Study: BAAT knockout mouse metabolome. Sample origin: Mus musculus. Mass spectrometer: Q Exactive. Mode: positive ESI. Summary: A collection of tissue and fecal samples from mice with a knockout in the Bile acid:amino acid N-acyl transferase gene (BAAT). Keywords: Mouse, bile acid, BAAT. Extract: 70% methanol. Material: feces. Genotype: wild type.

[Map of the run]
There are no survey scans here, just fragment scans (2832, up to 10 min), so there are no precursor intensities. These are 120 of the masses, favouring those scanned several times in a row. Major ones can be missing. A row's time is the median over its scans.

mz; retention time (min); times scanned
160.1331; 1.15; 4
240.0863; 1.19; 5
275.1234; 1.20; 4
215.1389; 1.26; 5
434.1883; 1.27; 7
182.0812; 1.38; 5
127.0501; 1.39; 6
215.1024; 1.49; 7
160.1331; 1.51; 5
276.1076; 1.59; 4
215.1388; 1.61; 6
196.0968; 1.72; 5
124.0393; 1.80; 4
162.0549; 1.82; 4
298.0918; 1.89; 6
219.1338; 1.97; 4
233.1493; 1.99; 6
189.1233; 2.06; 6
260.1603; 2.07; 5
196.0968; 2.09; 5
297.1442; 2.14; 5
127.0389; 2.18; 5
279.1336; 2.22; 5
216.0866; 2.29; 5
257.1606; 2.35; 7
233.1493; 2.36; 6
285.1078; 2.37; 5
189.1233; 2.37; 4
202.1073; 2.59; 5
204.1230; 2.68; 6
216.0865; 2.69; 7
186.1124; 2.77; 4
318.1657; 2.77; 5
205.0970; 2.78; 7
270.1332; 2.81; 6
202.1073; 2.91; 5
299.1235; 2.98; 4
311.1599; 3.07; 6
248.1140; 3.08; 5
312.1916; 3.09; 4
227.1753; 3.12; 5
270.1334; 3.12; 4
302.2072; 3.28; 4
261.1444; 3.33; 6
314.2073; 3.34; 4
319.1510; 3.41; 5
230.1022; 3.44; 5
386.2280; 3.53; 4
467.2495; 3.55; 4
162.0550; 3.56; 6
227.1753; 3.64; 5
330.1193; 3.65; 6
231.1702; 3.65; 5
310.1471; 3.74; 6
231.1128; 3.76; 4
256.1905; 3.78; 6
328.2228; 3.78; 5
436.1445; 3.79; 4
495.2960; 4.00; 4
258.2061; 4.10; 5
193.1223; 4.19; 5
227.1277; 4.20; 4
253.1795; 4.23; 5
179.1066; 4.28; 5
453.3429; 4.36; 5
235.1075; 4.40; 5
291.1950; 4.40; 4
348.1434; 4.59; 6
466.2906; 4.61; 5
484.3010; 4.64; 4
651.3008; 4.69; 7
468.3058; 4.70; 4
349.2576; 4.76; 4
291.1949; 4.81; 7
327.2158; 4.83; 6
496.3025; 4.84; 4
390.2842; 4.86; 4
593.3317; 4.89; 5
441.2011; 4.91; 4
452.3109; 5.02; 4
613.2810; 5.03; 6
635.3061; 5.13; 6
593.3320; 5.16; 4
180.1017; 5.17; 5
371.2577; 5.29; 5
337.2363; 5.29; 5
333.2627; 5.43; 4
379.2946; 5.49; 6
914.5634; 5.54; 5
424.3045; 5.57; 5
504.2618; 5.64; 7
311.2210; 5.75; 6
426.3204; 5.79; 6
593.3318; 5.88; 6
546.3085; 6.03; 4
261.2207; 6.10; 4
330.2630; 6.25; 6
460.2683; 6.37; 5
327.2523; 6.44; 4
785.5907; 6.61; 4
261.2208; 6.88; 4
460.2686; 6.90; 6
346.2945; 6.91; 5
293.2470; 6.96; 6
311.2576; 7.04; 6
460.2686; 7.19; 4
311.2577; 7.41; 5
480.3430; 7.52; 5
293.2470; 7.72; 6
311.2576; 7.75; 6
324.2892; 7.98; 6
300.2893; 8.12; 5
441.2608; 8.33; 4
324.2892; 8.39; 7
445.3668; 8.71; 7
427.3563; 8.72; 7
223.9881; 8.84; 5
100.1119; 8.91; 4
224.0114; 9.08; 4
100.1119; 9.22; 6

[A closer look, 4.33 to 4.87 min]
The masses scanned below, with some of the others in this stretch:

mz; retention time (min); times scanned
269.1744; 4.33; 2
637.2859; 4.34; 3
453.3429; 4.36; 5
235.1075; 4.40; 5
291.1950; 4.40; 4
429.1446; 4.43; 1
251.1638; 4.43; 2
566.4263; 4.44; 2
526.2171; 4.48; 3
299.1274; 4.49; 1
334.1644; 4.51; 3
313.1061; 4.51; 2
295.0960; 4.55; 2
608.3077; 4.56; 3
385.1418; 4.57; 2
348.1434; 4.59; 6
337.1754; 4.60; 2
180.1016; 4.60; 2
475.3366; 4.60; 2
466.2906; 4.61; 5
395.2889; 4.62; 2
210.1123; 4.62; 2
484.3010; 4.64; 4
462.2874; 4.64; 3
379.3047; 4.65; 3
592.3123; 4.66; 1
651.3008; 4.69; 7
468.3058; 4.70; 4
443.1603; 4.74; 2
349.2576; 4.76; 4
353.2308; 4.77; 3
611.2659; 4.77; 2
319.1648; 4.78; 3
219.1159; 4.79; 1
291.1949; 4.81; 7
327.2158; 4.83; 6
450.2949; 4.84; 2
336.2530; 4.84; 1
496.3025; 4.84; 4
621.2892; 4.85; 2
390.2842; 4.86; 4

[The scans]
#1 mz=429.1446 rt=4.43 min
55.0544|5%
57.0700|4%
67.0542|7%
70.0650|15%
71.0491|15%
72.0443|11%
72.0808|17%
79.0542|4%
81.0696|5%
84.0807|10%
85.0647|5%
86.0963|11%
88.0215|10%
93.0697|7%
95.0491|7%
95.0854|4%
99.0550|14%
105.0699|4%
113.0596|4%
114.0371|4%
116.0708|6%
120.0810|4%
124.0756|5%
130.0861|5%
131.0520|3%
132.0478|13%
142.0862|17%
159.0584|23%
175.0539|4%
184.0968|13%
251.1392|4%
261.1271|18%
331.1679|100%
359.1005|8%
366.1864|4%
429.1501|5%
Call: Likely formula C15H29N2O8PS ([M+H]+, ion C15H30N2O8PS+). Confidence 0.95. Class: Carboxylic acids and derivatives.
Annotated peaks:
331.1679 = C15H27N2O4S+ (loss of H3PO4)
261.1271 = C11H21N2O3S+
251.1392 = C13H19N2O3+
184.0968 = C9H14NO3+
159.0584 = C6H11N2OS+
142.0862 = C7H12NO2+
132.0478 = C5H10NOS+
130.0861 = C6H12NO2+
124.0756 = C7H10NO+
120.0810 = C8H10N+
116.0708 = C5H10NO2+
105.0699 = C8H9+
99.0550 = C4H7N2O+
95.0491 = C6H7O+
93.0697 = C7H9+
88.0215 = C3H6NS+
86.0963 = C5H12N+
85.0647 = C5H9O+
84.0807 = C5H10N+
81.0696 = C6H9+
72.0808 = C4H10N+
72.0443 = C3H6NO+
71.0491 = C4H7O+
70.0650 = C4H8N+
67.0542 = C5H7+
55.0544 = C4H7+
Candidates for C15H29N2O8PS [M+H]+, with the chance of each:
butanoyl-4'-phosphopantetheine, CCCC(=O)SCCNC(=O)CCNC(=O)C(O)C(C)(C)COP(=O)(O)O, p=0.48
something else, p=0.52

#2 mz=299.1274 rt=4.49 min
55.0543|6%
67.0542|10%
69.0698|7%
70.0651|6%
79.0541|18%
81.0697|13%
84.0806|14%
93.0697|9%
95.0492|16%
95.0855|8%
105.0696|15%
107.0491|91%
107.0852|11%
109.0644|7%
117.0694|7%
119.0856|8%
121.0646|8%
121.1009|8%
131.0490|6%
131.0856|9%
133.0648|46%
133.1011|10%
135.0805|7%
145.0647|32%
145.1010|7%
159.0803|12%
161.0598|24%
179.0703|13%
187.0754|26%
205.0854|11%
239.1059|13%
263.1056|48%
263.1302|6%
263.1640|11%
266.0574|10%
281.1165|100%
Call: Mass differences fit H2O to 281.1165, 2 H2O to 263.1056, C2H4O2 to 239.1059. Low-mass fragments fit 145.1010 C11H13+, 135.0805 C9H11O+, 133.1011 C10H13+, 131.0856 C10H11+, 121.1009 C9H13+, 121.0646 C8H9O+, 119.0856 C9H11+, 117.0694 C9H9+, 109.0644 C7H9O+, 107.0852 C8H11+, 107.0491 C7H7O+, 105.0696 C8H9+, 95.0855 C7H11+, 95.0492 C6H7O+, 93.0697 C7H9+, 84.0806 C5H10N+, 81.0697 C6H9+, 79.0541 C6H7+, 70.0651 C4H8N+, 69.0698 C5H9+, 67.0542 C5H7+, 55.0543 C4H7+. Formula: undetermined. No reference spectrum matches.

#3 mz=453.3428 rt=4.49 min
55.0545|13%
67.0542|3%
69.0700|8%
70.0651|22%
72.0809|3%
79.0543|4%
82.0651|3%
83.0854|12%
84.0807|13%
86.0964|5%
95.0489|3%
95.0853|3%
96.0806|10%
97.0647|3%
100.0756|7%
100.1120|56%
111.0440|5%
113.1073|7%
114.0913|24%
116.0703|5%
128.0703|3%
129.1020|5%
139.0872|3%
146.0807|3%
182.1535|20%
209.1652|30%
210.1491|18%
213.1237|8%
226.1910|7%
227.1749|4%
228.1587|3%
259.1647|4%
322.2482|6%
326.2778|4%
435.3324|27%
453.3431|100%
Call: Ion formula C24H45N4O4+; adduct and structure open. Confidence 0.99. Class: Lactams.
Annotated peaks:
453.3431 = C24H45N4O4+ (precursor)
435.3324 = C24H43N4O3+ (loss of H2O)
322.2482 = C18H32N3O2+
259.1647 = C12H23N2O4+
228.1587 = C12H22NO3+
227.1749 = C12H23N2O2+
226.1910 = C12H24N3O+
213.1237 = C10H17N2O3+
210.1491 = C12H20NO2+
209.1652 = C12H21N2O+
182.1535 = C11H20NO+
146.0807 = C6H12NO3+
139.0872 = C7H11N2O+
129.1020 = C6H13N2O+
128.0703 = C6H10NO2+
116.0703 = C5H10NO2+
114.0913 = C6H12NO+
113.1073 = C6H13N2+
111.0440 = C6H7O2+
100.1120 = C6H14N+
100.0756 = C5H10NO+
97.0647 = C6H9O+
96.0806 = C6H10N+
95.0853 = C7H11+
95.0489 = C6H7O+
86.0964 = C5H12N+
84.0807 = C5H10N+
83.0854 = C6H11+
82.0651 = C5H8N+
79.0543 = C6H7+
72.0809 = C4H10N+
70.0651 = C4H8N+
69.0700 = C5H9+
67.0542 = C5H7+
55.0545 = C4H7+

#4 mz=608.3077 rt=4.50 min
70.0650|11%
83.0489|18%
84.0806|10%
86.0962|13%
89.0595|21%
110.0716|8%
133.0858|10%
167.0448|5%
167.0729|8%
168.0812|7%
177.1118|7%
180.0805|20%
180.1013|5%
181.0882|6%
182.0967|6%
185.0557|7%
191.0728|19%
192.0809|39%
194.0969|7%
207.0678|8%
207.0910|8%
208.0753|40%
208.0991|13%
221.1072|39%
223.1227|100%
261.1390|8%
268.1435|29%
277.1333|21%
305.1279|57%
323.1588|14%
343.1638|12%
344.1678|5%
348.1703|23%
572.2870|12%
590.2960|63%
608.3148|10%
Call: Likely formula C32H41N5O7 ([M+H]+, ion C32H42N5O7+). Confidence 0.85.
Annotated peaks:
590.2960 = C32H40N5O6+ (loss of H2O)
572.2870 = C32H38N5O5+ (loss of 2 H2O)
348.1703 = C21H22N3O2+
343.1638 = C19H23N2O4+
323.1588 = C16H23N2O5+
305.1279 = C19H17N2O2+
277.1333 = C18H17N2O+
268.1435 = C16H18N3O+
261.1390 = C18H17N2+
223.1227 = C15H15N2+
221.1072 = C15H13N2+
208.0991 = C14H12N2+•
208.0753 = C14H10NO+
207.0910 = C14H11N2+
194.0969 = C14H12N+
192.0809 = C14H10N+
191.0728 = C14H9N+•
185.0557 = C7H9N2O4+
182.0967 = C13H12N+
180.1013 = C10H14NO2+
180.0805 = C13H10N+
168.0812 = C12H10N+
167.0448 = C7H7N2O3+
110.0716 = C5H8N3+
86.0962 = C5H12N+
84.0806 = C5H10N+
83.0489 = C5H7O+
70.0650 = C4H8N+

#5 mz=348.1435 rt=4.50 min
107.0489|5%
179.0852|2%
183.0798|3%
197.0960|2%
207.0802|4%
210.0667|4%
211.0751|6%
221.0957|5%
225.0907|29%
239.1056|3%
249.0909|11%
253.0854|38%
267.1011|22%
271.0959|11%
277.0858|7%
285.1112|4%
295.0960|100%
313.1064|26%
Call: Ion formula C18H22NO6+; adduct and structure open. Confidence 0.99. Class: Phenylpropanoic acids.
Annotated peaks:
313.1064 = C18H17O5+ (loss of H2O + NH3)
295.0960 = C18H15O4+ (loss of 2 H2O + NH3)
285.1112 = C17H17O4+ (loss of CH5NO2)
277.0858 = C18H13O3+
271.0959 = C16H15O4+ (loss of C2H7NO2)
267.1011 = C17H15O3+
253.0854 = C16H13O3+
249.0909 = C17H13O2+
225.0907 = C15H13O2+
221.0957 = C16H13O+
211.0751 = C14H11O2+
207.0802 = C15H11O+
107.0489 = C7H7O+

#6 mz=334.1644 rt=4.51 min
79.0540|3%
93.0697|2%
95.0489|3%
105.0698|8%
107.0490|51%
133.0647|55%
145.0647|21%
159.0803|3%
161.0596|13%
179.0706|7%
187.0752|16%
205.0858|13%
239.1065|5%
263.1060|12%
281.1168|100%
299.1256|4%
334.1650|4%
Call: Ion formula C18H24NO5+; adduct and structure open. Confidence 1.00.
Annotated peaks:
334.1650 = C18H24NO5+ (precursor)
281.1168 = C18H17O3+ (loss of 2 H2O + NH3)
263.1060 = C18H15O2+
239.1065 = C16H15O2+
205.0858 = C12H13O3+
187.0752 = C12H11O2+
179.0706 = C10H11O3+
161.0596 = C10H9O2+
145.0647 = C10H9O+
133.0647 = C9H9O+
107.0490 = C7H7O+
105.0698 = C8H9+

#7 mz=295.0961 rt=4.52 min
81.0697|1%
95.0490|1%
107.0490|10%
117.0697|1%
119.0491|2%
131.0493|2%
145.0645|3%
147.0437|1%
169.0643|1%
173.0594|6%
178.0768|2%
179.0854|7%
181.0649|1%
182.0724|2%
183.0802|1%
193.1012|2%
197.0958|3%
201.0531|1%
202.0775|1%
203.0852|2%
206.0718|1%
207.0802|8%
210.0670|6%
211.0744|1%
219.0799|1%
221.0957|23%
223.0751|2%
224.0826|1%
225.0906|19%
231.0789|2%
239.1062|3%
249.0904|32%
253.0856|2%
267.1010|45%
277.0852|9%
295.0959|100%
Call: Ion formula C18H15O4+; adduct and structure open. Confidence 1.00.
Annotated peaks:
295.0959 = C18H15O4+ (precursor)
277.0852 = C18H13O3+ (loss of H2O)
267.1010 = C17H15O3+ (loss of CO)
253.0856 = C16H13O3+ (loss of C2H2O)
249.0904 = C17H13O2+ (loss of CH2O2)
239.1062 = C16H15O2+ (loss of C2O2)
225.0906 = C15H13O2+ (loss of C3H2O2)
221.0957 = C16H13O+ (loss of C2H2O3)
210.0670 = C14H10O2+•
207.0802 = C15H11O+ (loss of C3H4O3)
203.0852 = C16H11+ (loss of C2H4O4)
197.0958 = C14H13O+ (loss of C4H2O3)
193.1012 = C15H13+
179.0854 = C14H11+
173.0594 = C11H9O2+
145.0645 = C10H9O+
131.0493 = C9H7O+
119.0491 = C8H7O+
107.0490 = C7H7O+

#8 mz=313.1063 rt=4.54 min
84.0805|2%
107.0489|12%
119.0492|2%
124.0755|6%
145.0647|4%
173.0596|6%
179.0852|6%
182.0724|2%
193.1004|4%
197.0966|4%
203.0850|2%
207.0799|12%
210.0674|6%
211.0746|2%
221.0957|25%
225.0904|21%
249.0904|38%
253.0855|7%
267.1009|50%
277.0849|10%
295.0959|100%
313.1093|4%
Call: Ion formula C18H17O5+; adduct and structure open. Confidence 1.00.
Annotated peaks:
313.1093 = C18H17O5+ (precursor)
295.0959 = C18H15O4+ (loss of H2O)
277.0849 = C18H13O3+ (loss of 2 H2O)
267.1009 = C17H15O3+ (loss of CH2O2)
253.0855 = C16H13O3+ (loss of C2H4O2)
249.0904 = C17H13O2+ (loss of CH2O2 + H2O)
225.0904 = C15H13O2+ (loss of C3H4O3)
221.0957 = C16H13O+ (loss of C2H4O4)
207.0799 = C15H11O+
197.0966 = C14H13O+
179.0852 = C14H11+
173.0596 = C11H9O2+
107.0489 = C7H7O+

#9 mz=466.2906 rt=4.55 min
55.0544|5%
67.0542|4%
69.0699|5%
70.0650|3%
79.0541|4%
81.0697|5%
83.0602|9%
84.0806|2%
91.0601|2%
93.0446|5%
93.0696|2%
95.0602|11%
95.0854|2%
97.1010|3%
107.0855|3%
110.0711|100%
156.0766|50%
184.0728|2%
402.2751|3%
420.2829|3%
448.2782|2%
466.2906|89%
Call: Tentative composition C24H40N3O6+. Confidence 0.64. Class: Carboxylic acids and derivatives.
Annotated peaks:
466.2906 = C24H40N3O6+ (precursor)
156.0766 = C6H10N3O2+
110.0711 = C5H8N3+
95.0602 = C5H7N2+
93.0446 = C5H5N2+
83.0602 = C4H7N2+
81.0697 = C6H9+
69.0699 = C5H9+
55.0544 = C4H7+

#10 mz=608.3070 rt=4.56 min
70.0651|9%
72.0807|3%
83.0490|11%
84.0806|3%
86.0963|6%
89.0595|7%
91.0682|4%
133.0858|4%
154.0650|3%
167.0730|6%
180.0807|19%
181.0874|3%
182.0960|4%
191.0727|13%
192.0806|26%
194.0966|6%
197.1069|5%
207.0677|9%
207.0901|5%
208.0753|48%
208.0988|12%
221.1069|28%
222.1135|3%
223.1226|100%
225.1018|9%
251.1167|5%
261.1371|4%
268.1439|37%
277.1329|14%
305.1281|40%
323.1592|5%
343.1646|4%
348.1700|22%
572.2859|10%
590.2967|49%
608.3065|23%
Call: Likely formula C32H41N5O7 ([M+H]+, ion C32H42N5O7+). Confidence 0.86.
Annotated peaks:
608.3065 = C32H42N5O7+ (precursor)
590.2967 = C32H40N5O6+ (loss of H2O)
572.2859 = C32H38N5O5+ (loss of 2 H2O)
348.1700 = C21H22N3O2+
343.1646 = C19H23N2O4+
323.1592 = C16H23N2O5+
305.1281 = C19H17N2O2+
277.1329 = C18H17N2O+
268.1439 = C16H18N3O+
251.1167 = C16H15N2O+
225.1018 = C14H13N2O+
223.1226 = C15H15N2+
221.1069 = C15H13N2+
208.0988 = C14H12N2+•
208.0753 = C14H10NO+
197.1069 = C13H13N2+
194.0966 = C14H12N+
192.0806 = C14H10N+
191.0727 = C14H9N+•
182.0960 = C13H12N+
180.0807 = C13H10N+
86.0963 = C5H12N+
83.0490 = C5H7O+
70.0651 = C4H8N+

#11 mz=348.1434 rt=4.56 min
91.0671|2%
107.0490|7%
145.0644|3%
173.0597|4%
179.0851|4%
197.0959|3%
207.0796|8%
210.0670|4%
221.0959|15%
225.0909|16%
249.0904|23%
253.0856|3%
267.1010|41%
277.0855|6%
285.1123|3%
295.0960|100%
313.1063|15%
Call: Likely formula C18H18O6 ([M+NH4]+, ion C18H22NO6+). Confidence 0.99.
Annotated peaks:
313.1063 = C18H17O5+ (loss of H2O + NH3)
295.0960 = C18H15O4+ (loss of 2 H2O + NH3)
277.0855 = C18H13O3+
267.1010 = C17H15O3+
249.0904 = C17H13O2+
225.0909 = C15H13O2+
221.0959 = C16H13O+
207.0796 = C15H11O+
179.0851 = C14H11+
173.0597 = C11H9O2+
107.0490 = C7H7O+
Candidates for C18H18O6 [M+NH4]+, with the chance of each:
O=C(O)CCc1ccc(O)c(-c2cc(CCC(=O)O)ccc2O)c1, p=0.09
2,2-bis(3-hydroxyphenyl)hexanedioic acid, O=C(O)CCCC(C(=O)O)(c1cccc(O)c1)c1cccc(O)c1, p=0.04
O=C(O)CCc1cccc(O)c1-c1c(O)cccc1CCC(=O)O (in silico), p=0.03
something else, p=0.84

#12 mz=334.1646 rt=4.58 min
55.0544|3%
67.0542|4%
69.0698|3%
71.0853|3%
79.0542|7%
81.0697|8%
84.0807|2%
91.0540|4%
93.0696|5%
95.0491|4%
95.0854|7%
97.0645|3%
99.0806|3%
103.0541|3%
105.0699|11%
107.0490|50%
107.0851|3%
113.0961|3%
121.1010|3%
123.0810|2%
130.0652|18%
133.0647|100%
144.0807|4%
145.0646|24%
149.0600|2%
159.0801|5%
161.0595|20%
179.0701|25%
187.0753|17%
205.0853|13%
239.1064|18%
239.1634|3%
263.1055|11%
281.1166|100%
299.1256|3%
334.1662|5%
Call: Likely formula C18H20O5 ([M+NH4]+, ion C18H24NO5+). Confidence 0.97.
Annotated peaks:
334.1662 = C18H24NO5+ (precursor)
281.1166 = C18H17O3+ (loss of 2 H2O + NH3)
263.1055 = C18H15O2+
239.1064 = C16H15O2+
205.0853 = C12H13O3+
187.0753 = C12H11O2+
179.0701 = C10H11O3+
161.0595 = C10H9O2+
159.0801 = C11H11O+
145.0646 = C10H9O+
133.0647 = C9H9O+
107.0490 = C7H7O+
105.0699 = C8H9+
95.0854 = C7H11+
95.0491 = C6H7O+
93.0696 = C7H9+
81.0697 = C6H9+
79.0542 = C6H7+

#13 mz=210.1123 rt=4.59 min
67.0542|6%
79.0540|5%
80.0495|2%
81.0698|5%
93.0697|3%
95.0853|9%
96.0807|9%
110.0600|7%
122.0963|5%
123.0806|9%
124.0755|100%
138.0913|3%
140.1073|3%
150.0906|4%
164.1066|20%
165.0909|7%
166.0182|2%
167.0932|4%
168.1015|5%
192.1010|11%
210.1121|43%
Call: Likely formula C11H15NO3 ([M+H]+, ion C11H16NO3+). Confidence 0.78.
Annotated peaks:
210.1121 = C11H16NO3+ (precursor)
192.1010 = C11H14NO2+ (loss of H2O)
168.1015 = C9H14NO2+ (loss of C2H2O)
165.0909 = C10H13O2+ (loss of CH3NO)
164.1066 = C10H14NO+ (loss of CH2O2)
124.0755 = C7H10NO+ (loss of C4H6O2)
123.0806 = C8H11O+ (loss of C3H5NO2)
122.0963 = C8H12N+ (loss of C3H4O3)
110.0600 = C6H8NO+
96.0807 = C6H10N+
95.0853 = C7H11+
81.0698 = C6H9+
79.0540 = C6H7+
67.0542 = C5H7+

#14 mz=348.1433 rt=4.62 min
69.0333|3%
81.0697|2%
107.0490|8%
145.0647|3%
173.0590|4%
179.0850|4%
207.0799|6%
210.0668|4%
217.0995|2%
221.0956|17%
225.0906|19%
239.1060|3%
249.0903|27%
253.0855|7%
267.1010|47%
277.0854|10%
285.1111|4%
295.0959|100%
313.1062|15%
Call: Likely formula C18H18O6 ([M+NH4]+, ion C18H22NO6+). Confidence 0.99.
Annotated peaks:
313.1062 = C18H17O5+ (loss of H2O + NH3)
295.0959 = C18H15O4+ (loss of 2 H2O + NH3)
277.0854 = C18H13O3+
267.1010 = C17H15O3+
253.0855 = C16H13O3+
249.0903 = C17H13O2+
225.0906 = C15H13O2+
221.0956 = C16H13O+
207.0799 = C15H11O+
173.0590 = C11H9O2+
107.0490 = C7H7O+
Candidates for C18H18O6 [M+NH4]+, with the chance of each:
O=C(O)CCc1ccc(O)c(-c2cc(CCC(=O)O)ccc2O)c1, p=0.09
2,2-bis(3-hydroxyphenyl)hexanedioic acid, O=C(O)CCCC(C(=O)O)(c1cccc(O)c1)c1cccc(O)c1, p=0.04
O=C(O)CCc1cccc(O)c1-c1c(O)cccc1CCC(=O)O (in silico), p=0.03
something else, p=0.84

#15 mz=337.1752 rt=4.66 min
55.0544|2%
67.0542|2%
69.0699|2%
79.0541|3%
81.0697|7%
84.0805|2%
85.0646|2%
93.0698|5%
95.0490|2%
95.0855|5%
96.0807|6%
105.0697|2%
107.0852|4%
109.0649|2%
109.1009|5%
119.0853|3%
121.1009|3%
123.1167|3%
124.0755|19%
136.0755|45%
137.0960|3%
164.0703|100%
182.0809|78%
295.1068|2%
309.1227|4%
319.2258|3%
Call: Ion formula C17H25N2O5+; adduct and structure open. Another ion of the same compound would help confirm this. Confidence 0.91.
Annotated peaks:
182.0809 = C9H12NO3+
164.0703 = C9H10NO2+
136.0755 = C8H10NO+
124.0755 = C7H10NO+
109.1009 = C8H13+
96.0807 = C6H10N+
95.0855 = C7H11+
93.0698 = C7H9+
81.0697 = C6H9+

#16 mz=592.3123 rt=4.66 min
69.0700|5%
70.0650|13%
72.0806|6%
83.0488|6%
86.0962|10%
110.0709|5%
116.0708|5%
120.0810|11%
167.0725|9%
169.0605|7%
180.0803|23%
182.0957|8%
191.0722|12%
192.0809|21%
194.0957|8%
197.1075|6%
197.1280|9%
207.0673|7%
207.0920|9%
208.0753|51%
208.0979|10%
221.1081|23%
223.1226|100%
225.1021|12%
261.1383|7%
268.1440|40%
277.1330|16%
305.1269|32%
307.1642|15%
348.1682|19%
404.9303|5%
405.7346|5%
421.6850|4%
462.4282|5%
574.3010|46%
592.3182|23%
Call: Level 3: related to the [M+H]+ ion of a known compound, CCC(C)C1C(=O)N2CCCC2C2(O)OC(NC(=O)C3C=C4c5cccc6[nH]cc(c56)CC4N(C)C3)(C(C)C)C(=O)N12, with +O (+15.9949 Da). So [M+H]+ of C32H41N5O6. The formula is firmer than the structure.
Annotated peaks:
592.3182 = C32H42N5O6+ (precursor)
348.1682 = C18H24N2O5+•
307.1642 = C16H23N2O4+
277.1330 = C18H17N2O+
268.1440 = C16H18N3O+
261.1383 = C18H17N2+
225.1021 = C14H13N2O+
223.1226 = C15H15N2+
208.0753 = C14H10NO+
207.0920 = C14H11N2+
197.1280 = C10H17N2O2+
197.1075 = C13H13N2+
194.0957 = C14H12N+
192.0809 = C14H10N+
191.0722 = C14H9N+•
182.0957 = C13H12N+
180.0803 = C13H10N+
169.0605 = C7H9N2O3+
83.0488 = C5H7O+
70.0650 = C4H8N+

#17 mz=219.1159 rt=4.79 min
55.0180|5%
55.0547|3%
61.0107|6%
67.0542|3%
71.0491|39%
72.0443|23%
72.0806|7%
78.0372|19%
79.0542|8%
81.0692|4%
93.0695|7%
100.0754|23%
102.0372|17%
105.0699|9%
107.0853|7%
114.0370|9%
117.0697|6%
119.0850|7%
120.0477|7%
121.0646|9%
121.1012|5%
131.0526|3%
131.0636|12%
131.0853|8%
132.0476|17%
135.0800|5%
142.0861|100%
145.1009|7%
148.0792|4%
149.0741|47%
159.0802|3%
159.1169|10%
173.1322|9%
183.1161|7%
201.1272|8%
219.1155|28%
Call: Likely formula C9H18N2O2S ([M+H]+, ion C9H19N2O2S+). Confidence 0.94. Class: Carboxylic acids and derivatives.
Annotated peaks:
219.1155 = C9H19N2O2S+ (precursor)
149.0741 = C5H13N2OS+ (loss of C4H6O)
142.0861 = C7H12NO2+ (loss of C2H7NS)
135.0800 = C9H11O+
132.0476 = C5H10NOS+ (loss of C4H9NO)
131.0636 = C5H11N2S+ (loss of C4H8O2)
121.1012 = C9H13+
121.0646 = C8H9O+
120.0477 = C4H10NOS+ (loss of C5H9NO)
119.0850 = C9H11+
117.0697 = C9H9+
114.0370 = C5H8NS+
107.0853 = C8H11+
105.0699 = C8H9+
102.0372 = C4H8NS+
100.0754 = C5H10NO+
93.0695 = C7H9+
81.0692 = C6H9+
79.0542 = C6H7+
78.0372 = C2H8NS+
72.0806 = C4H10N+
72.0443 = C3H6NO+
71.0491 = C4H7O+
61.0107 = C2H5S+
55.0180 = C3H3O+
Candidates for C9H18N2O2S [M+H]+, with the chance of each:
CC(C)C(=O)NCCC(=O)NCCS (in silico), p=0.16
N-[3-oxo-3-(2-sulfanylethylamino)propyl]butanamide, CCCC(=O)NCCC(=O)NCCS, p=0.08
something else, p=0.76

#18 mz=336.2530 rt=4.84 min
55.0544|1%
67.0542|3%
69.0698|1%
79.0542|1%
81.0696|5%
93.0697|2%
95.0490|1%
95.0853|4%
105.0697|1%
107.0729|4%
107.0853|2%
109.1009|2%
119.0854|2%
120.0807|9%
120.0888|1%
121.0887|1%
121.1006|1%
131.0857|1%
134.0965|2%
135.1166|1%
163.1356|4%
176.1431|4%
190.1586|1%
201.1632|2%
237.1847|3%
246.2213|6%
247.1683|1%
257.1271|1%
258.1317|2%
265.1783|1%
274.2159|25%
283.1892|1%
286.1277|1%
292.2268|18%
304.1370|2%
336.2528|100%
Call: Ion formula C20H34NO3+; adduct and structure open. Confidence 0.99.
Annotated peaks:
336.2528 = C20H34NO3+ (precursor)
292.2268 = C18H30NO2+ (loss of C2H4O)
274.2159 = C18H28NO+ (loss of C2H6O2)
247.1683 = C16H23O2+ (loss of C4H11NO)
246.2213 = C17H28N+ (loss of C3H6O3)
237.1847 = C15H25O2+ (loss of C5H9NO)
201.1632 = C15H21+
190.1586 = C13H20N+
176.1431 = C12H18N+
163.1356 = C11H17N+•
135.1166 = C10H15+
134.0965 = C9H12N+
131.0857 = C10H11+
121.1006 = C9H13+
120.0807 = C8H10N+
119.0854 = C9H11+
109.1009 = C8H13+
107.0853 = C8H11+
107.0729 = C7H9N+•
105.0697 = C8H9+
95.0853 = C7H11+
95.0490 = C6H7O+
93.0697 = C7H9+
81.0696 = C6H9+
79.0542 = C6H7+
69.0698 = C5H9+
67.0542 = C5H7+
55.0544 = C4H7+

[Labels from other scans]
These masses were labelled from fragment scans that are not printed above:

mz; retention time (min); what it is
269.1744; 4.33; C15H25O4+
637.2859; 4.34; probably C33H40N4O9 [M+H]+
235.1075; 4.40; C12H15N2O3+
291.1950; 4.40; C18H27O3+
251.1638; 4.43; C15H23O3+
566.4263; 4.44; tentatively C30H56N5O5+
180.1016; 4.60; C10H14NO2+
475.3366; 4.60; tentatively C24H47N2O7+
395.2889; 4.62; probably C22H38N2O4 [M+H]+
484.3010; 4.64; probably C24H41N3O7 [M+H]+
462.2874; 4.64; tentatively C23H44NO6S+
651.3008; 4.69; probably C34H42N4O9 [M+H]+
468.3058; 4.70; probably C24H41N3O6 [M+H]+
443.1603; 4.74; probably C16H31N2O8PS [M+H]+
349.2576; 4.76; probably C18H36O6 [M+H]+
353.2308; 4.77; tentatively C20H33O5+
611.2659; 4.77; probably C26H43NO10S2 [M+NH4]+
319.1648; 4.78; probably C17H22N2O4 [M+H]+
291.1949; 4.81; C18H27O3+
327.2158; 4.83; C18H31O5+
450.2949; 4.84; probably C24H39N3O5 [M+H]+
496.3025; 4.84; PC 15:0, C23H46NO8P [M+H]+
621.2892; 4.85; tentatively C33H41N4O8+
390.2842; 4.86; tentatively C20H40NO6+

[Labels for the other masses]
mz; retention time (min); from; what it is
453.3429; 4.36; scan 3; C24H45N4O4+
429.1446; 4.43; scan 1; probably C15H29N2O8PS [M+H]+
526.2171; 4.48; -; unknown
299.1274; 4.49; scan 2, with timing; probably [M+H-H2O]+ of the molecule that gives 334.1644 (C18H20O5)
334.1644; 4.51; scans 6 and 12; probably C18H20O5 [M+NH4]+
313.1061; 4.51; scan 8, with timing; probably [M+H-H2O]+ of the molecule that gives 348.1434 (C18H18O6)
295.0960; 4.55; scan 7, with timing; probably [M+H-2H2O]+ of the molecule that gives 348.1434 (C18H18O6)
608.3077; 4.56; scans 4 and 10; probably C32H41N5O7 [M+H]+
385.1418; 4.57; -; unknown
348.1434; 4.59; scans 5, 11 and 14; probably C18H18O6 [M+NH4]+
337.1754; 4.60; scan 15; probably C17H25N2O5+
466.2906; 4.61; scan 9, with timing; probably [M+H-H2O]+ of the molecule that gives 484.3010 (C24H41N3O7)
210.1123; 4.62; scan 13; probably C11H15NO3 [M+H]+
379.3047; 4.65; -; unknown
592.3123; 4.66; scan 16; probably C32H41N5O6 [M+H]+
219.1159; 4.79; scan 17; probably C9H18N2O2S [M+H]+
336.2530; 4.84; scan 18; C20H34NO3+

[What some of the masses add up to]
- At 4.51 min, 2 masses probably come from one molecule, C18H20O5: 334.1644 [M+NH4]+ and 299.1274 [M+H-H2O]+.
- At 4.59 min, 3 masses probably come from one molecule, C18H18O6: 348.1434 [M+NH4]+, 313.1061 [M+H-H2O]+ and 295.0960 [M+H-2H2O]+.
- At 4.64 min, 2 masses probably come from one molecule, C24H41N3O7: 484.3010 [M+H]+ and 466.2906 [M+H-H2O]+.